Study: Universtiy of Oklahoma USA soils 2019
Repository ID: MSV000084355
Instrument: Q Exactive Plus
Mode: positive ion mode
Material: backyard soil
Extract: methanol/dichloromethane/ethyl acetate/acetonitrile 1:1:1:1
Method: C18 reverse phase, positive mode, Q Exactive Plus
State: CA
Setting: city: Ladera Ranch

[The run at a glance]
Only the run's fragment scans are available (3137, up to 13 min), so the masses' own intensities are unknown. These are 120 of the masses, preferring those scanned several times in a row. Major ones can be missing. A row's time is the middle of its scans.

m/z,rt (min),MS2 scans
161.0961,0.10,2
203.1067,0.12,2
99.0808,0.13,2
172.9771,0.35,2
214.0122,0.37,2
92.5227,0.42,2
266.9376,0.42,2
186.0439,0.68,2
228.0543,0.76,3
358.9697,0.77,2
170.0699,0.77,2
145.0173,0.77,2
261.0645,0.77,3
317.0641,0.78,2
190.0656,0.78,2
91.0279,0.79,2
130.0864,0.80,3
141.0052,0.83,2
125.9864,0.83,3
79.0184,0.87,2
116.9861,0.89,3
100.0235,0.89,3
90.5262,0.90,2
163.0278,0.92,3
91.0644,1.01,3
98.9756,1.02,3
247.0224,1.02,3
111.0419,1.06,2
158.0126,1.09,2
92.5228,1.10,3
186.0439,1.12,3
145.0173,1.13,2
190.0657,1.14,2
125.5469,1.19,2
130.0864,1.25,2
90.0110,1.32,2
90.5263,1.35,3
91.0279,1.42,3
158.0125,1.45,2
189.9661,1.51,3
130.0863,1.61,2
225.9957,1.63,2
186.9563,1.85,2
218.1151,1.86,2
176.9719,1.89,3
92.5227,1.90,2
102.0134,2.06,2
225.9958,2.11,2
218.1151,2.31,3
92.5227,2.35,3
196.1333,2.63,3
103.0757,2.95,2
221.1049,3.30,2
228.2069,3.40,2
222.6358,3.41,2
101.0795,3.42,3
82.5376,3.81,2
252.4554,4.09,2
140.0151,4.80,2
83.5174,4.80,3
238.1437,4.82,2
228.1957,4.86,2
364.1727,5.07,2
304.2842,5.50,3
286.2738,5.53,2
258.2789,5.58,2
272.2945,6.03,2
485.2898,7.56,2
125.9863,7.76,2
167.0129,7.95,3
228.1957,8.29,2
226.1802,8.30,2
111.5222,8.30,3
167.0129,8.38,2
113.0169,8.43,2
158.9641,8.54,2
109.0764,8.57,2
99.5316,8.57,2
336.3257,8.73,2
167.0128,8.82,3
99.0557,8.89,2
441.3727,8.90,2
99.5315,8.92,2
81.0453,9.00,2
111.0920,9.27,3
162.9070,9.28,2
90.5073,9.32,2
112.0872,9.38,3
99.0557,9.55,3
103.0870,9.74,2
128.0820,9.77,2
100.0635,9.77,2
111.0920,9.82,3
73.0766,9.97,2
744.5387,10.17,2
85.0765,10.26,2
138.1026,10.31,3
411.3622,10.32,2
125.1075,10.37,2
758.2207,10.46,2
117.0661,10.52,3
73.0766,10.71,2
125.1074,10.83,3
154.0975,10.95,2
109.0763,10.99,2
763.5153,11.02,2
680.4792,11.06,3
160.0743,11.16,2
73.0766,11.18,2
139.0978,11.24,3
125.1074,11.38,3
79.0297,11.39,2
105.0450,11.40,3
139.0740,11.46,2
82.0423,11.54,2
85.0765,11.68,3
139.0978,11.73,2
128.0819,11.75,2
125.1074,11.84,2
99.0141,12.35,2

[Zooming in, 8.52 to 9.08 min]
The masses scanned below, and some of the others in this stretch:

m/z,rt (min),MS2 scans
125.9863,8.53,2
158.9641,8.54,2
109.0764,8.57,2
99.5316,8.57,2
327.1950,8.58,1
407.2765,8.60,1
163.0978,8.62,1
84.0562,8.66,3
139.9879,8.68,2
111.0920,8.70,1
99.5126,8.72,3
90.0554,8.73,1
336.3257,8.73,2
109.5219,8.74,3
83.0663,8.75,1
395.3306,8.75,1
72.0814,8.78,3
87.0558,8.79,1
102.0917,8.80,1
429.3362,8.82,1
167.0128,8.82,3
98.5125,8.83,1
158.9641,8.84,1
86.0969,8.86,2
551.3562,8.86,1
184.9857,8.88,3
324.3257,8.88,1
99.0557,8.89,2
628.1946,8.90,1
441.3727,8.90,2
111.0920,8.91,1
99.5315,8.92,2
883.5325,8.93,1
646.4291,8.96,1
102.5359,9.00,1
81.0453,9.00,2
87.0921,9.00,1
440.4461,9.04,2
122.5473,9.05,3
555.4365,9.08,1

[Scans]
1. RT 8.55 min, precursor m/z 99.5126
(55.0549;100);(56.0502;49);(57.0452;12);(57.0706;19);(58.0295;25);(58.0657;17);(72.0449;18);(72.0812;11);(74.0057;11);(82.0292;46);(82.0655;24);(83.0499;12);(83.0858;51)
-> Not annotated.

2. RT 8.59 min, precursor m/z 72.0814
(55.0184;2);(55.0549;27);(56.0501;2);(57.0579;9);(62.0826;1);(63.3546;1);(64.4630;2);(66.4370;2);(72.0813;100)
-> Tentative composition C4H10N+.
Peak assignments:
55.0549: C4H7+
56.0501: C3H6N+
72.0813: C4H10N+ (precursor)

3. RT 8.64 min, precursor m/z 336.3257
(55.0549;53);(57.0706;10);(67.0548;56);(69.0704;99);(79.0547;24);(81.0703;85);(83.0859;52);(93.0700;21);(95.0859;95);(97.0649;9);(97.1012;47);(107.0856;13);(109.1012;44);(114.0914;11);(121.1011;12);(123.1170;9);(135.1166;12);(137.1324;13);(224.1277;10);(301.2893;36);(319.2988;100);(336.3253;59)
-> Tentatively the lipid FA 22:2 amide (C22H41NO, [M+H]+).
Peak assignments:
55.0549: C4H7+
57.0706: C4H9+
67.0548: C5H7+
69.0704: C5H9+
79.0547: C6H7+
81.0703: C6H9+
83.0859: C6H11+
93.0700: C7H9+
95.0859: C7H11+
97.0649: C6H9O+
97.1012: C7H13+
107.0856: C8H11+
109.1012: C8H13+
114.0914: C6H12NO+
121.1011: C9H13+
123.1170: C9H15+
135.1166: C10H15+
137.1324: C10H17+
301.2893: C22H37+
319.2988: C22H39O+
336.3253: C22H42NO+ (precursor)

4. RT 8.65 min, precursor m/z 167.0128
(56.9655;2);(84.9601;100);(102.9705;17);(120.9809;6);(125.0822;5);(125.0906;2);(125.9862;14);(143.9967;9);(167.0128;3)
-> Likely inorganic or metal-containing ion.

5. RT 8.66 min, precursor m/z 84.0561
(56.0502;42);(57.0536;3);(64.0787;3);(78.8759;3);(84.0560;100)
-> Tentative composition C3H6N3+.

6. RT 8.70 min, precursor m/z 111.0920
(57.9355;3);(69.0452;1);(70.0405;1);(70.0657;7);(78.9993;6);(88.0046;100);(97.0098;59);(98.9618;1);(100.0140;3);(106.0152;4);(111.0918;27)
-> Composition C6H11N2+; not identified further. A better scan would help confirm this. Some main peaks are unassigned, so the spectrum may be mixed.

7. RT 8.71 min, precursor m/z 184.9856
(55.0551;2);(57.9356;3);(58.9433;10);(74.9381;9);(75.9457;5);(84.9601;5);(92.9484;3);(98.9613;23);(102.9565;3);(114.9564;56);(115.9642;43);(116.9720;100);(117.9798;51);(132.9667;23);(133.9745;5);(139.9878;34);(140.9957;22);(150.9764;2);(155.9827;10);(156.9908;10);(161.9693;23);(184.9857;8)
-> Likely inorganic or metal-containing ion.

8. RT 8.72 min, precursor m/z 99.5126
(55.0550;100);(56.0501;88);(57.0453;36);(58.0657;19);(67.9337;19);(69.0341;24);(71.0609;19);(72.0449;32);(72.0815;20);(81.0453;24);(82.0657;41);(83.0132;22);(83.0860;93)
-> Not annotated.

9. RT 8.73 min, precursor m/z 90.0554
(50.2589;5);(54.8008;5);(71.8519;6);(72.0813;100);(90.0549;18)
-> Composition C3H8NO2+; not identified further. A better scan would help confirm this. Some main peaks are unassigned, so the spectrum may be mixed.

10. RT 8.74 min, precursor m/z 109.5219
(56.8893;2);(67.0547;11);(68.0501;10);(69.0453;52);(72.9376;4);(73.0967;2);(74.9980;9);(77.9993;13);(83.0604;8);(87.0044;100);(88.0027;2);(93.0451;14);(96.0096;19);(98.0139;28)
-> No confident match or formula.

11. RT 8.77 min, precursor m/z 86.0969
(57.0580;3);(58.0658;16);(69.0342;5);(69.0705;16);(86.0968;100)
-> Likely formula C5H11N ([M+H]+, ion C5H12N+).
Chance of each structure for C5H11N [M+H]+:
0.40 Piperidine, C1CCNCC1
0.10 3-methylbutan-1-imine, CC(C)CC=N
0.04 2-methylbutan-1-imine, CCC(C)C=N
0.46 none of these
Peak assignments:
58.0658: C3H8N+
69.0705: C5H9+
86.0968: C5H12N+ (precursor)

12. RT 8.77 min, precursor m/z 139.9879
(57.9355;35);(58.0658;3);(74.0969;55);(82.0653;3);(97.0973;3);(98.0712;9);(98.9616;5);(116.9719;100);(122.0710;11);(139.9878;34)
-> Likely inorganic or metal-containing ion. A better scan would help confirm this.

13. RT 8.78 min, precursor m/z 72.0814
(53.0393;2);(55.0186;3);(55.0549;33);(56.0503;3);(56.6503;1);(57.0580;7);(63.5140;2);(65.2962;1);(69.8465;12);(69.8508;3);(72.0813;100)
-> Tentative composition C4H10N+.
Peak assignments:
55.0549: C4H7+
56.0503: C3H6N+
72.0813: C4H10N+ (precursor)

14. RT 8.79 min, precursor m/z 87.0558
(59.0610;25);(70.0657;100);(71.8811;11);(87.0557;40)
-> Composition C3H7N2O+; not identified further. A better scan would help confirm this.

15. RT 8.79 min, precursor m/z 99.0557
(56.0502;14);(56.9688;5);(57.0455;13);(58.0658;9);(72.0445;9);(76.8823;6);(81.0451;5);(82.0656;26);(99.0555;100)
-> Likely formula C4H6N2O ([M+H]+, ion C4H7N2O+).

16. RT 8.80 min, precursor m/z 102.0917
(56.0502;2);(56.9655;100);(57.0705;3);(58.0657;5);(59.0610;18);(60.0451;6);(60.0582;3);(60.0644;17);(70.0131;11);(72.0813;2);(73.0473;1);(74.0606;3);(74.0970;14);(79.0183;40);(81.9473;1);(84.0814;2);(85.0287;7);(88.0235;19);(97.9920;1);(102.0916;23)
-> Tentative composition C5H12NO+. Possibly formed in the source. Some main peaks are unassigned, so the spectrum may be mixed.

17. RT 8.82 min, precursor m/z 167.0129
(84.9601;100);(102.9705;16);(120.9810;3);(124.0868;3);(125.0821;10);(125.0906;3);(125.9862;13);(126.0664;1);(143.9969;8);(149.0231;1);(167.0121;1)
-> Likely inorganic or metal-containing ion.

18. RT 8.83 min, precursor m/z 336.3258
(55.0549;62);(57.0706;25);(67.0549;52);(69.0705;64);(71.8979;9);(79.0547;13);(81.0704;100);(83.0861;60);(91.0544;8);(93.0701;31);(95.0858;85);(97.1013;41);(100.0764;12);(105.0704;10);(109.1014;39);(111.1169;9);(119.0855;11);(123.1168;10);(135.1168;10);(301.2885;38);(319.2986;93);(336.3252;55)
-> Tentatively the lipid FA 22:2 amide (C22H41NO, [M+H]+).
Peak assignments:
55.0549: C4H7+
57.0706: C4H9+
67.0549: C5H7+
69.0705: C5H9+
79.0547: C6H7+
81.0704: C6H9+
83.0861: C6H11+
91.0544: C7H7+
93.0701: C7H9+
95.0858: C7H11+
97.1013: C7H13+
100.0764: C5H10NO+
105.0704: C8H9+
109.1014: C8H13+
111.1169: C8H15+
119.0855: C9H11+
123.1168: C9H15+
135.1168: C10H15+
301.2885: C22H37+
319.2986: C22H39O+
336.3252: C22H42NO+ (precursor)

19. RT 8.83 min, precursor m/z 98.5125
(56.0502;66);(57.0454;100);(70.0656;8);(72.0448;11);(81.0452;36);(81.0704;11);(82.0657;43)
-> Unknown.

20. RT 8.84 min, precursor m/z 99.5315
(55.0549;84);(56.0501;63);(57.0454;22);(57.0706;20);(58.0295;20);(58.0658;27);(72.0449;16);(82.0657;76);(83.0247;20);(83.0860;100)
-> Unknown.

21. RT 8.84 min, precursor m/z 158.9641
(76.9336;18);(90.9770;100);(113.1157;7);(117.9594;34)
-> Likely salt cluster ion.

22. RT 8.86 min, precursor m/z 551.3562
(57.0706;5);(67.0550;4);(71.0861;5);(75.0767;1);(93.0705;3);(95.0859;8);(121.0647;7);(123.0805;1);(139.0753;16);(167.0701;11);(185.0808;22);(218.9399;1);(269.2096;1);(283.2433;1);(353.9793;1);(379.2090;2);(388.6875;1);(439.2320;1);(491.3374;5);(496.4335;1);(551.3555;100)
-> Likely formula C29H52O8 ([M+Na]+, ion C29H52NaO8+).
Peak assignments:
57.0706: C4H9+
67.0550: C5H7+
71.0861: C5H11+
93.0705: C7H9+
95.0859: C7H11+
121.0647: C8H9O+
123.0805: C8H11O+
139.0753: C8H11O2+
167.0701: C9H11O3+
185.0808: C9H13O4+
379.2090: C19H32NaO6+
439.2320: C21H36NaO8+
551.3555: C29H52NaO8+ (precursor)

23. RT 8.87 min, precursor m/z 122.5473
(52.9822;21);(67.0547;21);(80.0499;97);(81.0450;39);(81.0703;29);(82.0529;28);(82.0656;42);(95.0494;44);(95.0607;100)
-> No annotation.

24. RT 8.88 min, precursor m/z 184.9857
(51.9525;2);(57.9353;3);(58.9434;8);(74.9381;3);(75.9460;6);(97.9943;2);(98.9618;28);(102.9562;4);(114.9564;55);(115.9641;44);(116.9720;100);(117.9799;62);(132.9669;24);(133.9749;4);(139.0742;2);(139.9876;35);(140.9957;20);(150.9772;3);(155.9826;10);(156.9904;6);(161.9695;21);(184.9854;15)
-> Likely inorganic or metal-containing ion.

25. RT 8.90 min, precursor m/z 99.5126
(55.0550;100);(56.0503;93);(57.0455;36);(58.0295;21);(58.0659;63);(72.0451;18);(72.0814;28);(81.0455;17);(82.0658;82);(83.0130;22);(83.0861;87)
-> Unknown.

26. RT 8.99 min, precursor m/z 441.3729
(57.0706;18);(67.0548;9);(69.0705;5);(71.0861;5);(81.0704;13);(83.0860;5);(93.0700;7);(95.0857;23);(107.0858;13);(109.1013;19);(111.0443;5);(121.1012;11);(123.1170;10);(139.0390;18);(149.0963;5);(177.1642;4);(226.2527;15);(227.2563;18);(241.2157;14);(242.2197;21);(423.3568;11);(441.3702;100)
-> Fragments with one fitting formula: 123.1170 C9H15+, 121.1012 C9H13+, 109.1013 C8H13+, 107.0858 C8H11+, 95.0857 C7H11+, 93.0700 C7H9+, 83.0860 C6H11+, 81.0704 C6H9+, 71.0861 C5H11+, 69.0705 C5H9+, 67.0548 C5H7+, 57.0706 C4H9+.

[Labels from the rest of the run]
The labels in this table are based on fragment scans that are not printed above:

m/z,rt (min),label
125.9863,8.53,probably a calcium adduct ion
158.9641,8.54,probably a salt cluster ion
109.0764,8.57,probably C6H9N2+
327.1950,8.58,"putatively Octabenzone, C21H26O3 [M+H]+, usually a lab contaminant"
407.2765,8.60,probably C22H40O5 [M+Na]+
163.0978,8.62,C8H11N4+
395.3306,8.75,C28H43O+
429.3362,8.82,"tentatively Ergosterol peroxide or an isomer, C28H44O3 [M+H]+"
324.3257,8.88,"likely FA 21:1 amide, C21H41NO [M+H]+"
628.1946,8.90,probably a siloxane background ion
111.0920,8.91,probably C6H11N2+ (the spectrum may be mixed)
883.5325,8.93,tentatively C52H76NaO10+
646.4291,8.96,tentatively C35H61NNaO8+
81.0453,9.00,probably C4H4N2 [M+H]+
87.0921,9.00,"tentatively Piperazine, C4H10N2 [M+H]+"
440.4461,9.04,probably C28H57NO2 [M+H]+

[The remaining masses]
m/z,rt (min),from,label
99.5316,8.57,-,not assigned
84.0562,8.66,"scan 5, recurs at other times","tentatively C3H6N3+ (perhaps background, or a peak's tail)"
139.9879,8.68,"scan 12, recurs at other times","probably an inorganic or metal-containing ion (perhaps background, or a peak's tail)"
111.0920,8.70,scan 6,probably C6H11N2+ (the spectrum may be mixed)
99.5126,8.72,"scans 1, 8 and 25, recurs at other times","not assigned (perhaps background, or a peak's tail)"
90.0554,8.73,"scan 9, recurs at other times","probably C3H8NO2+ (the spectrum may be mixed) (perhaps background, or a peak's tail)"
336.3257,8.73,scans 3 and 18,"tentatively FA 22:2 amide, C22H41NO [M+H]+, usually a lab contaminant"
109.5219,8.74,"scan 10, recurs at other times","not assigned (perhaps background, or a peak's tail)"
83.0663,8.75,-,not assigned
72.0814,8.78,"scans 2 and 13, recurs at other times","tentatively C4H10N+ (perhaps background, or a peak's tail)"
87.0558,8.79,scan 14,probably C3H7N2O+
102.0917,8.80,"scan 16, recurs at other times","tentatively C5H12NO+ (the spectrum may be mixed) (perhaps background, or a peak's tail)"
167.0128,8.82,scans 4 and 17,probably an inorganic or metal-containing ion
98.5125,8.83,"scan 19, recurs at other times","not assigned (perhaps background, or a peak's tail)"
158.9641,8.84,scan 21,probably a salt cluster ion
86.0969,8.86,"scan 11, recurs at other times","probably C5H11N [M+H]+ (perhaps background, or a peak's tail)"
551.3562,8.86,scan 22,probably C29H52O8 [M+Na]+
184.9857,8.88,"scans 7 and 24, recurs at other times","probably an inorganic or metal-containing ion (perhaps background, or a peak's tail)"
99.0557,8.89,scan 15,probably C4H6N2O [M+H]+
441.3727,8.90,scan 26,not assigned
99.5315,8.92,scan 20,not assigned
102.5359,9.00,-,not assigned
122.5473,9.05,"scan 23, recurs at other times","not assigned (perhaps background, or a peak's tail)"
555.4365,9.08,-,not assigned